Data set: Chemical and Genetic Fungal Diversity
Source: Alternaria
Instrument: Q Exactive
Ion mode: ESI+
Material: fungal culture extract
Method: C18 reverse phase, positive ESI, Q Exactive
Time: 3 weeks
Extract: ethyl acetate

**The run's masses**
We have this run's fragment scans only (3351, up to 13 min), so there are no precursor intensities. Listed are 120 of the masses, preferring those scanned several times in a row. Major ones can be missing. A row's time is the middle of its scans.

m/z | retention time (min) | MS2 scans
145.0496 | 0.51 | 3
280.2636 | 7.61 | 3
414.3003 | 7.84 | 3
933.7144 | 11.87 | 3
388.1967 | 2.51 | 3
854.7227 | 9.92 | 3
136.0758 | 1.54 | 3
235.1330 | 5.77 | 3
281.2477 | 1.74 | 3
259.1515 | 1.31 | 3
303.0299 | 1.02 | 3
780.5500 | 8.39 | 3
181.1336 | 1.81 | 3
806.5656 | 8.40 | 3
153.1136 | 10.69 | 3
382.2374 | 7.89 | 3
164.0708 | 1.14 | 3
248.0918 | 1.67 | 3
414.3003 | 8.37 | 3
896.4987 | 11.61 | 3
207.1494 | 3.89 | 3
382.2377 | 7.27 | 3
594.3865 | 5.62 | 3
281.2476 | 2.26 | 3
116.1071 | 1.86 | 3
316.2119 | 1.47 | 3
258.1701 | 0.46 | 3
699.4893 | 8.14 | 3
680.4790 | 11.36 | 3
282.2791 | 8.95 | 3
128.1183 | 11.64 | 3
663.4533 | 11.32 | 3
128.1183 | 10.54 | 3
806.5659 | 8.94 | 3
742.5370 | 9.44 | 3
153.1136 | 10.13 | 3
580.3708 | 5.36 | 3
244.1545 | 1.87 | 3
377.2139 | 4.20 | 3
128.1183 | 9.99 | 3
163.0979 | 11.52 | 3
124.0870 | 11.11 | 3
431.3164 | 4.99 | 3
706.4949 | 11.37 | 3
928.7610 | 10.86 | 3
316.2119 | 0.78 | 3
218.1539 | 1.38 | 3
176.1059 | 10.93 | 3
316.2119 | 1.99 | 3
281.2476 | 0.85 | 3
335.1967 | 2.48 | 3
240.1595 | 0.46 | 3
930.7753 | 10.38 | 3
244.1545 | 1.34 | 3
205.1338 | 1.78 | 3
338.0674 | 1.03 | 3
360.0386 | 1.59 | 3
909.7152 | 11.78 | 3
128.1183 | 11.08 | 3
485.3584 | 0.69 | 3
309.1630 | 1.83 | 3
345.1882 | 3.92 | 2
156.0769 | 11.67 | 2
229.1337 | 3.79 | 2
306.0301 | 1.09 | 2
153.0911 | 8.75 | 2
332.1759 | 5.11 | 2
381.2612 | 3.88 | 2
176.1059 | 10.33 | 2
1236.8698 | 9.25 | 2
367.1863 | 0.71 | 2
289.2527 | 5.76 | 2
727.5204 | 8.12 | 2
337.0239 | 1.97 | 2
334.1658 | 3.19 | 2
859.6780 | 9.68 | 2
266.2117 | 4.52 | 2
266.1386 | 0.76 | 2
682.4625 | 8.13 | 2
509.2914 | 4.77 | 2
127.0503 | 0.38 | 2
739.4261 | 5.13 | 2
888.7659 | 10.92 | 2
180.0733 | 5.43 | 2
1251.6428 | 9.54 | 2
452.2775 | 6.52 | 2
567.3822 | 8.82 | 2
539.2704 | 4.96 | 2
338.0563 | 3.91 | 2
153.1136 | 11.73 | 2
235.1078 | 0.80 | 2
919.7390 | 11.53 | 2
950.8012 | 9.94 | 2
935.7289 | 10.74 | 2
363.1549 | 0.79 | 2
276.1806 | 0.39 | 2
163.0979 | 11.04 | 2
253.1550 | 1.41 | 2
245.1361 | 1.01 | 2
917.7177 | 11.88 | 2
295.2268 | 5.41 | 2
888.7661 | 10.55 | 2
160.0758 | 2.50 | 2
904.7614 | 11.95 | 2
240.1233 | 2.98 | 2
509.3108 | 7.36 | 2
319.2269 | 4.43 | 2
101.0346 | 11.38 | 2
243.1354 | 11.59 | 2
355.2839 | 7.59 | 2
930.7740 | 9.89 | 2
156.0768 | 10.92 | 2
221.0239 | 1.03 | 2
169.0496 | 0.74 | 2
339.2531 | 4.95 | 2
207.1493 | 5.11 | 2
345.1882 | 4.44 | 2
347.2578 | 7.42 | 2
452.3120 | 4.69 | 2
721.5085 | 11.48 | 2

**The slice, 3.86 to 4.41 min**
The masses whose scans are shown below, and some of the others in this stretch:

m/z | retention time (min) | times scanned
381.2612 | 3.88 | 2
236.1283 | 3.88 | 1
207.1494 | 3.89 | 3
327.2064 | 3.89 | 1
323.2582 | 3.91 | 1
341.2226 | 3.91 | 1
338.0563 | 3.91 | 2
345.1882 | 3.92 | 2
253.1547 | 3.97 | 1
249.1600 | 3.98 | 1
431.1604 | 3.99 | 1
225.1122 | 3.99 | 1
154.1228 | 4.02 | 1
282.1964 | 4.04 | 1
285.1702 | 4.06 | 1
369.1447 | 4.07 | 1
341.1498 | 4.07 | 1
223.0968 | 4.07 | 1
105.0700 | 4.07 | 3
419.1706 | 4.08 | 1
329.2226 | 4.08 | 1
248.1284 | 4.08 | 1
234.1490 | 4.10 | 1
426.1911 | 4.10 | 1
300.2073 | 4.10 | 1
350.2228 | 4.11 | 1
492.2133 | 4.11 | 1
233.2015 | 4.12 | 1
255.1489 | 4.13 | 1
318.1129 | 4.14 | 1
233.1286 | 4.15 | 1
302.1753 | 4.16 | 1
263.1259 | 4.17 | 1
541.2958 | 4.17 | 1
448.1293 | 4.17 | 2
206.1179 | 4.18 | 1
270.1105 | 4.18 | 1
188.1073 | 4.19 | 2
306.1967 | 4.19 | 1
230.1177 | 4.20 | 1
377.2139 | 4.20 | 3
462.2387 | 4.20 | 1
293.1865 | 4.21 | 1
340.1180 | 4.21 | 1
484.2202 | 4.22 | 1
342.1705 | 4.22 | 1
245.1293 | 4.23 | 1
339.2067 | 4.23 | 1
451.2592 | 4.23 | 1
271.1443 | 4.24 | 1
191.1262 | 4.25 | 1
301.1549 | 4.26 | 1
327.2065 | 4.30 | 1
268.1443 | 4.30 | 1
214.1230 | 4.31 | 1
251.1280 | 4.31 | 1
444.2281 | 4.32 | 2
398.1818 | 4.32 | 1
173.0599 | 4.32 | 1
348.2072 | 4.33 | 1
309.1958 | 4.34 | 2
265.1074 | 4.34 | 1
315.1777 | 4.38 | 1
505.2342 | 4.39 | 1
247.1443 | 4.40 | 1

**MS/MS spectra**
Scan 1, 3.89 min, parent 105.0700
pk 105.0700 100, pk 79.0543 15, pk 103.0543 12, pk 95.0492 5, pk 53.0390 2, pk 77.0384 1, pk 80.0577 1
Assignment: Composition C8H9+; not identified further.
Peaks:
53.0390 = C4H5+ loss of C4H4
77.0384 = C6H5+ loss of C2H4
79.0543 = C6H7+ loss of C2H2
105.0700 = C8H9+ precursor

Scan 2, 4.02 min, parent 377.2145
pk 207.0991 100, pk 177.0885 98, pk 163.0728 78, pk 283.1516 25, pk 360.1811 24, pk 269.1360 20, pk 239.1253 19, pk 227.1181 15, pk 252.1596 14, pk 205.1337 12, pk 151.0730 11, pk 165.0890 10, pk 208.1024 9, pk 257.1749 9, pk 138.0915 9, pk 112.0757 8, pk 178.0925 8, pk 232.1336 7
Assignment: Level 3: C14H28N6O6 | [M+H]+ | COCN(CO)c1nc(N(COC)COC)nc(N(COC)COC)n1 or isomer.
Peaks:
163.0728 = C6H7N6+
177.0885 = C7H9N6+
207.0991 = C8H11N6O+
283.1516 = C11H19N6O3+

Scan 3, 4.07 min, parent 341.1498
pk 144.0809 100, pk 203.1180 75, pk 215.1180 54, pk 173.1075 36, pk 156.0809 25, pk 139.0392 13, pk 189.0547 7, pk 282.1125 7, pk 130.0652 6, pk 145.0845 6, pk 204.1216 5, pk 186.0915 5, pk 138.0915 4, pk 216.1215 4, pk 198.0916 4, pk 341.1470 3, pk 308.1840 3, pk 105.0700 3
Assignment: Likely formula C19H20N2O4 ([M+H]+, ion C19H21N2O4+). Class: Indoles and derivatives.
Peaks:
130.0652 = C9H8N+
139.0392 = C7H7O3+
144.0809 = C10H10N+ loss of C9H11NO4
156.0809 = C11H10N+ loss of C8H11NO4
173.1075 = C11H13N2+ loss of C8H8O4
186.0915 = C12H12NO+ loss of C7H9NO3
189.0547 = C11H9O3+ loss of C8H12N2O
203.1180 = C12H15N2O+ loss of C7H6O3
215.1180 = C13H15N2O+ loss of C6H6O3
282.1125 = C17H16NO3+ loss of C2H5NO
341.1470 = C19H21N2O4+ precursor

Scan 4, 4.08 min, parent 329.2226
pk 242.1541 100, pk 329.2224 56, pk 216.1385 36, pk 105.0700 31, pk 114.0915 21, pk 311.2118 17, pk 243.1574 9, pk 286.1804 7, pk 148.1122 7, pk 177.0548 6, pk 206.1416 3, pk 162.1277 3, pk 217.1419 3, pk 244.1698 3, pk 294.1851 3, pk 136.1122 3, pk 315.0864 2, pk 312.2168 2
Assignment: Ion formula probably C20H29N2O2+.
Peaks:
105.0700 = C8H9+
114.0915 = C6H12NO+
148.1122 = C10H14N+ loss of C10H15NO2
216.1385 = C14H18NO+ loss of C6H11NO
242.1541 = C16H20NO+ loss of C4H9NO
286.1804 = C18H24NO2+ loss of C2H5N
311.2118 = C20H27N2O+ loss of H2O
329.2224 = C20H29N2O2+ precursor

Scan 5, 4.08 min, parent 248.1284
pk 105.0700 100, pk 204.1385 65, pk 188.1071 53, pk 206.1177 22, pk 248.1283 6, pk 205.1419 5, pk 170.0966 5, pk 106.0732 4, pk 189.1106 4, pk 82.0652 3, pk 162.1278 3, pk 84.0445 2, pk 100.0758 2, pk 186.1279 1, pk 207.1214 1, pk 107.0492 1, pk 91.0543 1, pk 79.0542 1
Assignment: Likely formula C14H17NO3 ([M+H]+, ion C14H18NO3+). Class: Benzene and substituted derivatives.
Peaks:
105.0700 = C8H9+ loss of C6H9NO3
170.0966 = C12H12N+ loss of C2H6O3
188.1071 = C12H14NO+ loss of C2H4O2
204.1385 = C13H18NO+ loss of CO2
206.1177 = C12H16NO2+ loss of C2H2O
248.1283 = C14H18NO3+ precursor

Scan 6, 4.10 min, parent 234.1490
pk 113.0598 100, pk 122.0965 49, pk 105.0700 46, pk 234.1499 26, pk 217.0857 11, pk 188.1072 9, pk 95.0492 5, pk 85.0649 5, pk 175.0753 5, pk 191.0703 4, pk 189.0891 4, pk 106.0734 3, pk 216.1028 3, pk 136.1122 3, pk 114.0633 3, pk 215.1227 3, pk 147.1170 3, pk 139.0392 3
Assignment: Composition C14H20NO2+; not identified further.
Peaks:
85.0649 = C5H9O+ loss of C9H11NO
95.0492 = C6H7O+ loss of C8H13NO
105.0700 = C8H9+ loss of C6H11NO2
113.0598 = C6H9O2+ loss of C8H11N
122.0965 = C8H12N+ loss of C6H8O2
175.0753 = C11H11O2+ loss of C3H9N
188.1072 = C12H14NO+ loss of C2H6O
234.1499 = C14H20NO2+ precursor

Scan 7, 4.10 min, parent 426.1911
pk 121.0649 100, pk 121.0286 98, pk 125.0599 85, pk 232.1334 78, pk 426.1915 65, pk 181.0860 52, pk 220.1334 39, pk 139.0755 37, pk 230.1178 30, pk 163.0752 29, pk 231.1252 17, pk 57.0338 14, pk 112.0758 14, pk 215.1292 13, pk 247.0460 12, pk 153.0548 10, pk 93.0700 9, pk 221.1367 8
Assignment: Likely formula C24H27NO6 ([M+H]+, ion C24H28NO6+).
Peaks:
57.0338 = C3H5O+
93.0700 = C7H9+
112.0758 = C6H10NO+
121.0286 = C7H5O2+
121.0649 = C8H9O+
125.0599 = C7H9O2+
139.0755 = C8H11O2+
153.0548 = C8H9O3+
163.0752 = C10H11O2+
181.0860 = C10H13O3+
220.1334 = C13H18NO2+
230.1178 = C14H16NO2+ loss of C10H12O4
231.1252 = C14H17NO2+•
232.1334 = C14H18NO2+ loss of C10H10O4
426.1915 = C24H28NO6+ precursor

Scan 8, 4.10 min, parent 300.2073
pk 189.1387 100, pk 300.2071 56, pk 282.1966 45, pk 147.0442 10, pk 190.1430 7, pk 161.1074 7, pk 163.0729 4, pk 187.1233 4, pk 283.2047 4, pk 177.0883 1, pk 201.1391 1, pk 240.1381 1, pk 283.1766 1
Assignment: Ion formula probably C18H26N3O+.
Peaks:
161.1074 = C10H13N2+ loss of C8H13NO
189.1387 = C12H17N2+ loss of C6H9NO
282.1966 = C18H24N3+ loss of H2O
300.2071 = C18H26N3O+ precursor

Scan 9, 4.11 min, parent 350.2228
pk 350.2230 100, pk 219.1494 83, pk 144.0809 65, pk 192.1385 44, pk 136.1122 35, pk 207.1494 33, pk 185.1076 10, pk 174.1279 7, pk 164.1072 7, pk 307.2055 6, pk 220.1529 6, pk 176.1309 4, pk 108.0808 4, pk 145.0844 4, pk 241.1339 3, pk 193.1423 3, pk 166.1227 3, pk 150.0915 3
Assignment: Likely formula C22H27N3O ([M+H]+, ion C22H28N3O+).
Peaks:
108.0808 = C7H10N+
136.1122 = C9H14N+
144.0809 = C10H10N+
164.1072 = C10H14NO+ loss of C12H14N2
174.1279 = C12H16N+ loss of C10H12N2O
185.1076 = C12H13N2+ loss of C10H15NO
192.1385 = C12H18NO+ loss of C10H10N2
207.1494 = C12H19N2O+ loss of C10H9N
219.1494 = C13H19N2O+ loss of C9H9N
241.1339 = C15H17N2O+ loss of C7H11N
350.2230 = C22H28N3O+ precursor

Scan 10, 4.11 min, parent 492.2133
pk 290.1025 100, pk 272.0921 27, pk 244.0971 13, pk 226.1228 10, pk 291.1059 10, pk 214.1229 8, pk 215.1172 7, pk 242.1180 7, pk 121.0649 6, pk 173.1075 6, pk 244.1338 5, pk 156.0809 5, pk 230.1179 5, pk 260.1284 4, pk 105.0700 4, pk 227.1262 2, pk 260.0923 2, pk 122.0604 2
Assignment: Low-mass fragments fit 173.1075 C11H13N2+, 156.0809 C11H10N+, 121.0649 C8H9O+.

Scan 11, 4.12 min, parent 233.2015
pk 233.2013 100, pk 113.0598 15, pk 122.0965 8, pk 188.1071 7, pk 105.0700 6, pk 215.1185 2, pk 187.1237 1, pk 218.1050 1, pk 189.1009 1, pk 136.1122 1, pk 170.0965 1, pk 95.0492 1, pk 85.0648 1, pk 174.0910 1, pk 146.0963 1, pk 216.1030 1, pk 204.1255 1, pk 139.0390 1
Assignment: Low-mass fragments fit 136.1122 C9H14N+, 122.0965 C8H12N+, 105.0700 C8H9+.

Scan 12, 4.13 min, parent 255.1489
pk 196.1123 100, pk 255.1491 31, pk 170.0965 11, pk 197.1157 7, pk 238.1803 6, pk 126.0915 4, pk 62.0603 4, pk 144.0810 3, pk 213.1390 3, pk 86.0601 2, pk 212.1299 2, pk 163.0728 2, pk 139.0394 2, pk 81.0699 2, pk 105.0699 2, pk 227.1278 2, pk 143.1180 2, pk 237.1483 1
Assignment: Likely formula C16H18N2O ([M+H]+, ion C16H19N2O+).
Peaks:
62.0603 = C2H8NO+ loss of C14H11N
126.0915 = C7H12NO+ loss of C9H7N
170.0965 = C12H12N+ loss of C4H7NO
196.1123 = C14H14N+ loss of C2H5NO
255.1491 = C16H19N2O+ precursor

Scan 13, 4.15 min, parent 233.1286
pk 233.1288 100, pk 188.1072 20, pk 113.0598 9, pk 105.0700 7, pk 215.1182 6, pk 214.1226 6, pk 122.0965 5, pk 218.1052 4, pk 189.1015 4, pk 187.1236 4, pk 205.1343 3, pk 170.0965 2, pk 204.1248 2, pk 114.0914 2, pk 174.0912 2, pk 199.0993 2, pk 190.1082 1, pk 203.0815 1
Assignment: Likely formula C13H16N2O2 ([M+H]+, ion C13H17N2O2+).
Peaks:
105.0700 = C8H9+ loss of C5H8N2O2
113.0598 = C6H9O2+ loss of C7H8N2
114.0914 = C6H12NO+ loss of C7H5NO
122.0965 = C8H12N+ loss of C5H5NO2
170.0965 = C12H12N+ loss of CH5NO2
174.0912 = C11H12NO+ loss of C2H5NO
187.1236 = C12H15N2+ loss of CH2O2
188.1072 = C12H14NO+ loss of CH3NO
189.1015 = C11H13N2O+ loss of C2H4O
203.0815 = C11H11N2O2+ loss of C2H6
205.1343 = C12H17N2O+ loss of CO
215.1182 = C13H15N2O+ loss of H2O
218.1052 = C12H14N2O2+•
233.1288 = C13H17N2O2+ precursor

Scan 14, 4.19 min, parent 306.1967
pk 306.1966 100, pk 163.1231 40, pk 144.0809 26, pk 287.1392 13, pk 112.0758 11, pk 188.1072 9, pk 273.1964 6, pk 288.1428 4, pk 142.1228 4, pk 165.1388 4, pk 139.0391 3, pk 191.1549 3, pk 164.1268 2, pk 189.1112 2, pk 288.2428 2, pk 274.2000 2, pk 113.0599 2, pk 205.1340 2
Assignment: Likely formula C20H23N3 ([M+H]+, ion C20H24N3+).
Peaks:
144.0809 = C10H10N+ loss of C10H14N2
163.1231 = C10H15N2+ loss of C10H9N
165.1388 = C10H17N2+ loss of C10H7N
191.1549 = C12H19N2+ loss of C8H5N
306.1966 = C20H24N3+ precursor
Ranked candidates for C20H23N3 [M+H]+:
0.19 c1ccc2c3c([nH]c2c1)CCN(CCCCc1ccncc1)C3
0.09 N#CC12CCCCC1CCC1c3[nH]c4ccccc4c3CCN12
0.04 c1ccc2c3c([nH]c2c1)CN(CCCCc1ccncc1)CC3
0.68 something else

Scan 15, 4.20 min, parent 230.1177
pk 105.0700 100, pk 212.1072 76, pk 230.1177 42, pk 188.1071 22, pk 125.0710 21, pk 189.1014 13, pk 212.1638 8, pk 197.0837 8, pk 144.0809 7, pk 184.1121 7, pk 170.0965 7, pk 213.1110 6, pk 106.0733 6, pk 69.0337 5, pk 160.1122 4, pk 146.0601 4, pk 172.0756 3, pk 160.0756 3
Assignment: Likely formula C14H15NO2 ([M+H]+, ion C14H16NO2+).
Peaks:
69.0337 = C4H5O+ loss of C10H11NO
105.0700 = C8H9+ loss of C6H7NO2
144.0809 = C10H10N+ loss of C4H6O2
160.1122 = C11H14N+ loss of C3H2O2
170.0965 = C12H12N+ loss of C2H4O2
184.1121 = C13H14N+ loss of CH2O2
188.1071 = C12H14NO+ loss of C2H2O
212.1072 = C14H14NO+ loss of H2O
230.1177 = C14H16NO2+ precursor

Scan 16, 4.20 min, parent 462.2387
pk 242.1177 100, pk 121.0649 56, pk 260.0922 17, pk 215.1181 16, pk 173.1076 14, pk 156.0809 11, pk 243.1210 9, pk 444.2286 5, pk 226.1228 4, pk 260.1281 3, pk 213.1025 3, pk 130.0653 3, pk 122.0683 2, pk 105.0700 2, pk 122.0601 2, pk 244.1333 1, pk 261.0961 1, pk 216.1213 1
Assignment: Likely formula C27H31N3O4 ([M+H]+, ion C27H32N3O4+).
Peaks:
121.0649 = C8H9O+
156.0809 = C11H10N+
173.1076 = C11H13N2+
215.1181 = C13H15N2O+
242.1177 = C15H16NO2+
260.0922 = C14H14NO4+
444.2286 = C27H30N3O3+ loss of H2O

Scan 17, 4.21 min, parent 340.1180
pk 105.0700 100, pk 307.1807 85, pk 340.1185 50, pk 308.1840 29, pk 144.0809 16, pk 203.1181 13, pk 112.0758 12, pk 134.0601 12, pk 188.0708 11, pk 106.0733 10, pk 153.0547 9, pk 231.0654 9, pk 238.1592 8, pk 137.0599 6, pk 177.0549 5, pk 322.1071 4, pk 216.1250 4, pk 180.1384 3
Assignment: Ion formula probably C19H18NO5+.
Peaks:
105.0700 = C8H9+
112.0758 = C6H10NO+
134.0601 = C8H8NO+
137.0599 = C8H9O2+
144.0809 = C10H10N+ loss of C9H8O5
153.0547 = C8H9O3+ loss of C11H9NO2
177.0549 = C10H9O3+ loss of C9H9NO2
188.0708 = C11H10NO2+ loss of C8H8O3
231.0654 = C13H11O4+ loss of C6H7NO
340.1185 = C19H18NO5+ precursor

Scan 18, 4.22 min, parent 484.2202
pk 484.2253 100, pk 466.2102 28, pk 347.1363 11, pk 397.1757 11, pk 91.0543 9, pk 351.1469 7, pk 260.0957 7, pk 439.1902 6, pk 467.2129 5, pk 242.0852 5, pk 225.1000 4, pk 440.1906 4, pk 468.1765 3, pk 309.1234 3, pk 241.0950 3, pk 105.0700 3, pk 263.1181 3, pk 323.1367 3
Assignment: Elutes with scan 16, and together they fit one molecule, C27H31N3O4, as [M+H]+ there and [M+Na]+ here. Without that clue: Formula candidates: C22H35N3O7P+, score 0.41. Precursor loses H2O to 466.2102. Low-mass fragments fit 105.0700 C8H9+, 91.0543 C7H7+. Often a marker: 91.0543 (benzyl or tropylium); isomers are possible.

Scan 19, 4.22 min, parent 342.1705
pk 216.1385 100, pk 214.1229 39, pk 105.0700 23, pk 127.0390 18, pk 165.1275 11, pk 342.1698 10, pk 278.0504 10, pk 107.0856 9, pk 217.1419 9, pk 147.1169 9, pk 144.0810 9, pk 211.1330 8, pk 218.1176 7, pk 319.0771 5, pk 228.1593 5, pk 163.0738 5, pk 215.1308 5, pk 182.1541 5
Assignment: Composition C20H24NO4+; not identified further.
Peaks:
105.0700 = C8H9+
107.0856 = C8H11+
127.0390 = C6H7O3+
144.0810 = C10H10N+ loss of C10H14O4
147.1169 = C11H15+ loss of C9H9NO4
165.1275 = C11H17O+ loss of C9H7NO3
211.1330 = C12H19O3+ loss of C8H5NO
214.1229 = C14H16NO+ loss of C6H8O3
216.1385 = C14H18NO+ loss of C6H6O3
218.1176 = C13H16NO2+ loss of C7H8O2
342.1698 = C20H24NO4+ precursor

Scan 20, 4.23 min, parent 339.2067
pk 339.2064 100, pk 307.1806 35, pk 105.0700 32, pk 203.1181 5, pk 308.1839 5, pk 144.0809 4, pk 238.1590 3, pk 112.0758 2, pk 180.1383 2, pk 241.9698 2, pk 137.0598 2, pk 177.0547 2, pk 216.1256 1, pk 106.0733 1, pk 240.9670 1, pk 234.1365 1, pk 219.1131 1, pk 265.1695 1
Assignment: Likely formula C21H26N2O2 ([M+H]+, ion C21H27N2O2+).
Peaks:
105.0700 = C8H9+
112.0758 = C6H10NO+
137.0598 = C8H9O2+
144.0809 = C10H10N+ loss of C11H17NO2
180.1383 = C11H18NO+ loss of C10H9NO
203.1181 = C12H15N2O+ loss of C9H12O
238.1590 = C17H20N+ loss of C4H7NO2
307.1806 = C20H23N2O+ loss of CH4O
339.2064 = C21H27N2O2+ precursor

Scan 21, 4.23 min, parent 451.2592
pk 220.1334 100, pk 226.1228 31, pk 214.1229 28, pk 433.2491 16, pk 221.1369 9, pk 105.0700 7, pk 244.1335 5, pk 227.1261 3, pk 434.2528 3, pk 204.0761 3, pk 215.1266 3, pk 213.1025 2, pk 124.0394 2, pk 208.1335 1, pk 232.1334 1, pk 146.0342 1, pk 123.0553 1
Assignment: Ion formula probably C27H35N2O4+.
Peaks:
105.0700 = C8H9+
214.1229 = C14H16NO+
220.1334 = C13H18NO2+
226.1228 = C15H16NO+
244.1335 = C15H18NO2+
433.2491 = C27H33N2O3+ loss of H2O

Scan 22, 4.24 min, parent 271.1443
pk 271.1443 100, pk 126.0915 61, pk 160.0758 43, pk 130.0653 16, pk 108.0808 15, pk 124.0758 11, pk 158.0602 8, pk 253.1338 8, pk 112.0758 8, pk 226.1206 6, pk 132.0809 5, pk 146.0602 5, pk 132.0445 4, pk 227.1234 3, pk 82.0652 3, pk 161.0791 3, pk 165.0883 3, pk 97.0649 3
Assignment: Composition C16H19N2O2+; not identified further.
Peaks:
82.0652 = C5H8N+ loss of C11H11NO2
97.0649 = C6H9O+ loss of C10H10N2O
108.0808 = C7H10N+ loss of C9H9NO2
112.0758 = C6H10NO+ loss of C10H9NO
124.0758 = C7H10NO+ loss of C9H9NO
126.0915 = C7H12NO+ loss of C9H7NO
130.0653 = C9H8N+ loss of C7H11NO2
132.0445 = C8H6NO+ loss of C8H13NO
132.0809 = C9H10N+ loss of C7H9NO2
146.0602 = C9H8NO+ loss of C7H11NO
158.0602 = C10H8NO+ loss of C6H11NO
160.0758 = C10H10NO+ loss of C6H9NO
253.1338 = C16H17N2O+ loss of H2O
271.1443 = C16H19N2O2+ precursor

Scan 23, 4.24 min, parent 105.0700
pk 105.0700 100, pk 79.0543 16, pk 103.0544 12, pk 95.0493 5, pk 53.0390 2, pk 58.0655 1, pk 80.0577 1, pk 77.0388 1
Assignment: Composition C8H9+; not identified further.
Peaks:
53.0390 = C4H5+ loss of C4H4
79.0543 = C6H7+ loss of C2H2
105.0700 = C8H9+ precursor

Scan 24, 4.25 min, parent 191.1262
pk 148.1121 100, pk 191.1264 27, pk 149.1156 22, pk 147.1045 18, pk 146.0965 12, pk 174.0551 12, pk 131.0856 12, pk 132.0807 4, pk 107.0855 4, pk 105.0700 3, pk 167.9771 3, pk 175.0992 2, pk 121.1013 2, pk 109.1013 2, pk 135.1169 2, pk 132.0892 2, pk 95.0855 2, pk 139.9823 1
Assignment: No annotation.

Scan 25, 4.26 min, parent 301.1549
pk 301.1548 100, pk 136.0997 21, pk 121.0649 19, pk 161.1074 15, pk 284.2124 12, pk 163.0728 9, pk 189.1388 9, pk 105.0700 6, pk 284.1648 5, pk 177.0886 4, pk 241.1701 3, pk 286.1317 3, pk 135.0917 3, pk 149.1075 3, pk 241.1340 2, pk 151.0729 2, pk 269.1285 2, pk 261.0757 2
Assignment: Likely formula C17H20N2O3 ([M+H]+, ion C17H21N2O3+).
Peaks:
105.0700 = C8H9+ loss of C9H12N2O3
121.0649 = C8H9O+ loss of C9H12N2O2
135.0917 = C8H11N2+ loss of C9H10O3
136.0997 = C8H12N2+•
149.1075 = C9H13N2+ loss of C8H8O3
161.1074 = C10H13N2+ loss of C7H8O3
189.1388 = C12H17N2+ loss of C5H4O3
241.1340 = C15H17N2O+ loss of C2H4O2
269.1285 = C16H17N2O2+ loss of CH4O
286.1317 = C16H18N2O3+•
301.1548 = C17H21N2O3+ precursor

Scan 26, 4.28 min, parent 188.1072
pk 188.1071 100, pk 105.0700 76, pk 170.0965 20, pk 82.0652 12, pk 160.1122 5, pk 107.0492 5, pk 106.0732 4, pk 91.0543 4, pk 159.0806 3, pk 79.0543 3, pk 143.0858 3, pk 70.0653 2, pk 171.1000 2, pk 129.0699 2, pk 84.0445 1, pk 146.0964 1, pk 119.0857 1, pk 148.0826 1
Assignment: Composition C12H14NO+; not identified further.
Peaks:
82.0652 = C5H8N+ loss of C7H6O
91.0543 = C7H7+ loss of C5H7NO
105.0700 = C8H9+ loss of C4H5NO
107.0492 = C7H7O+ loss of C5H7N
159.0806 = C11H11O+ loss of CH3N
160.1122 = C11H14N+ loss of CO
170.0965 = C12H12N+ loss of H2O
188.1071 = C12H14NO+ precursor

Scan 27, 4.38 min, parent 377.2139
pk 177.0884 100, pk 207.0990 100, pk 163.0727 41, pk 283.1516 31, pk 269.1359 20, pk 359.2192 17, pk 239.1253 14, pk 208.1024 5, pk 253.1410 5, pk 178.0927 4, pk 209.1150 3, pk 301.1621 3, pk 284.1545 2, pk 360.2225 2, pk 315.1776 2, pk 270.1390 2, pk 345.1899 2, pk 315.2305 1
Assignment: Level 2: C14H28N6O6 | [M+H]+ | C(OC)N(CO)c1nc(N(COC)COC)nc(N(COC)COC)n1.
Peaks:
163.0727 = C6H7N6+
177.0884 = C7H9N6+
207.0990 = C8H11N6O+
283.1516 = C11H19N6O3+
301.1621 = C11H21N6O4+ loss of C3H8O2

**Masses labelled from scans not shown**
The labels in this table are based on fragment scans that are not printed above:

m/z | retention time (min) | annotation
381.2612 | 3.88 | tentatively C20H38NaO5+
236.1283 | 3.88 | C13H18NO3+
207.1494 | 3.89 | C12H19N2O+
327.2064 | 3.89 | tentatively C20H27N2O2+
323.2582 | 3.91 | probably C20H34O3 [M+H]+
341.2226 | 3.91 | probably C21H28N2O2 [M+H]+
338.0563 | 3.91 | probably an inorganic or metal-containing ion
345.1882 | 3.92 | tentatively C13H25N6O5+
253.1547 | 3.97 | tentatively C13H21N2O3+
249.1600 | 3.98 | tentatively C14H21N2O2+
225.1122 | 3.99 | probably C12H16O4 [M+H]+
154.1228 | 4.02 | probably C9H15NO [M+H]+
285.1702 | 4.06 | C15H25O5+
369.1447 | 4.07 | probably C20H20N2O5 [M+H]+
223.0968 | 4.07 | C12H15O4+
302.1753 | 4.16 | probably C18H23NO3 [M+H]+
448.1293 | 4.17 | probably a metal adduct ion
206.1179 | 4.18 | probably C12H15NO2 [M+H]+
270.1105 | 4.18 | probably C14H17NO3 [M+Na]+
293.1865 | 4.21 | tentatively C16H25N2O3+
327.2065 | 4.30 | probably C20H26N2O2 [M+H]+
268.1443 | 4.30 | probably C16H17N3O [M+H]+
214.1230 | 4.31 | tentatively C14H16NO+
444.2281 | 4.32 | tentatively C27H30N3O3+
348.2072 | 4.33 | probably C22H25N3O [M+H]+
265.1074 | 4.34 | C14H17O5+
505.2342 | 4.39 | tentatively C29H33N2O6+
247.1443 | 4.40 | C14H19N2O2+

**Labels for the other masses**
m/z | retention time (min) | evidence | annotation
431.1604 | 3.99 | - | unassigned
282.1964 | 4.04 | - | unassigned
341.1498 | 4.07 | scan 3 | probably C19H20N2O4 [M+H]+
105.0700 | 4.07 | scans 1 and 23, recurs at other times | C8H9+ (perhaps background, or a peak's tail)
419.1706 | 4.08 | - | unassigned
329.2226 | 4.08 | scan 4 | tentatively C20H29N2O2+
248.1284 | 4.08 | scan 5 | probably C14H17NO3 [M+H]+
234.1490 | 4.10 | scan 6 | C14H20NO2+
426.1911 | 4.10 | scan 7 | probably C24H27NO6 [M+H]+
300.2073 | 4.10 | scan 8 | tentatively C18H26N3O+
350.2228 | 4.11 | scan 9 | probably C22H27N3O [M+H]+
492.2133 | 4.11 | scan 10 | unassigned
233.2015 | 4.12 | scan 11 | unassigned
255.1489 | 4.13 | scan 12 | probably C16H18N2O [M+H]+
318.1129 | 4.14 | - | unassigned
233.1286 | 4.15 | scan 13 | probably C13H16N2O2 [M+H]+
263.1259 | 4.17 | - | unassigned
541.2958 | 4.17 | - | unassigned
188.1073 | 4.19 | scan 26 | C12H14NO+
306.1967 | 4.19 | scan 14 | probably C20H23N3 [M+H]+
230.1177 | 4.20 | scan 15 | probably C14H15NO2 [M+H]+
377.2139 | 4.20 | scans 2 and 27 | putatively COCN(CO)c1nc(N(COC)COC)nc(N(COC)COC)n1, C14H28N6O6 [M+H]+, usually a lab contaminant
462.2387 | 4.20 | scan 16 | probably C27H31N3O4 [M+H]+
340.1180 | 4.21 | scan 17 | tentatively C19H18NO5+
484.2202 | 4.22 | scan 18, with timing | probably [M+Na]+ of the molecule that gives 462.2387 (C27H31N3O4)
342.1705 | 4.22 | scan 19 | C20H24NO4+
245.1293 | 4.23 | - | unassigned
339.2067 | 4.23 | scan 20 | probably C21H26N2O2 [M+H]+
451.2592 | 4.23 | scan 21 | tentatively C27H35N2O4+
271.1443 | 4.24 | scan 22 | C16H19N2O2+
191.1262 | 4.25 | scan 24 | unassigned
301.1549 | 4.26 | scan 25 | probably C17H20N2O3 [M+H]+
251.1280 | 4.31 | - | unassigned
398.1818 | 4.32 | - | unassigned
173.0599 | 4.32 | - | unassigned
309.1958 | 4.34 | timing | probably [M+H-H2O]+ of the molecule that gives 327.2065 (C20H26N2O2)
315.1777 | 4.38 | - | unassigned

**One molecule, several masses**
- At 4.20 min, 2 masses probably come from one molecule, C27H31N3O4: 462.2387 [M+H]+ and 484.2202 [M+Na]+.
- At 4.30 min, 2 masses probably come from one molecule, C20H26N2O2: 327.2065 [M+H]+ and 309.1958 [M+H-H2O]+.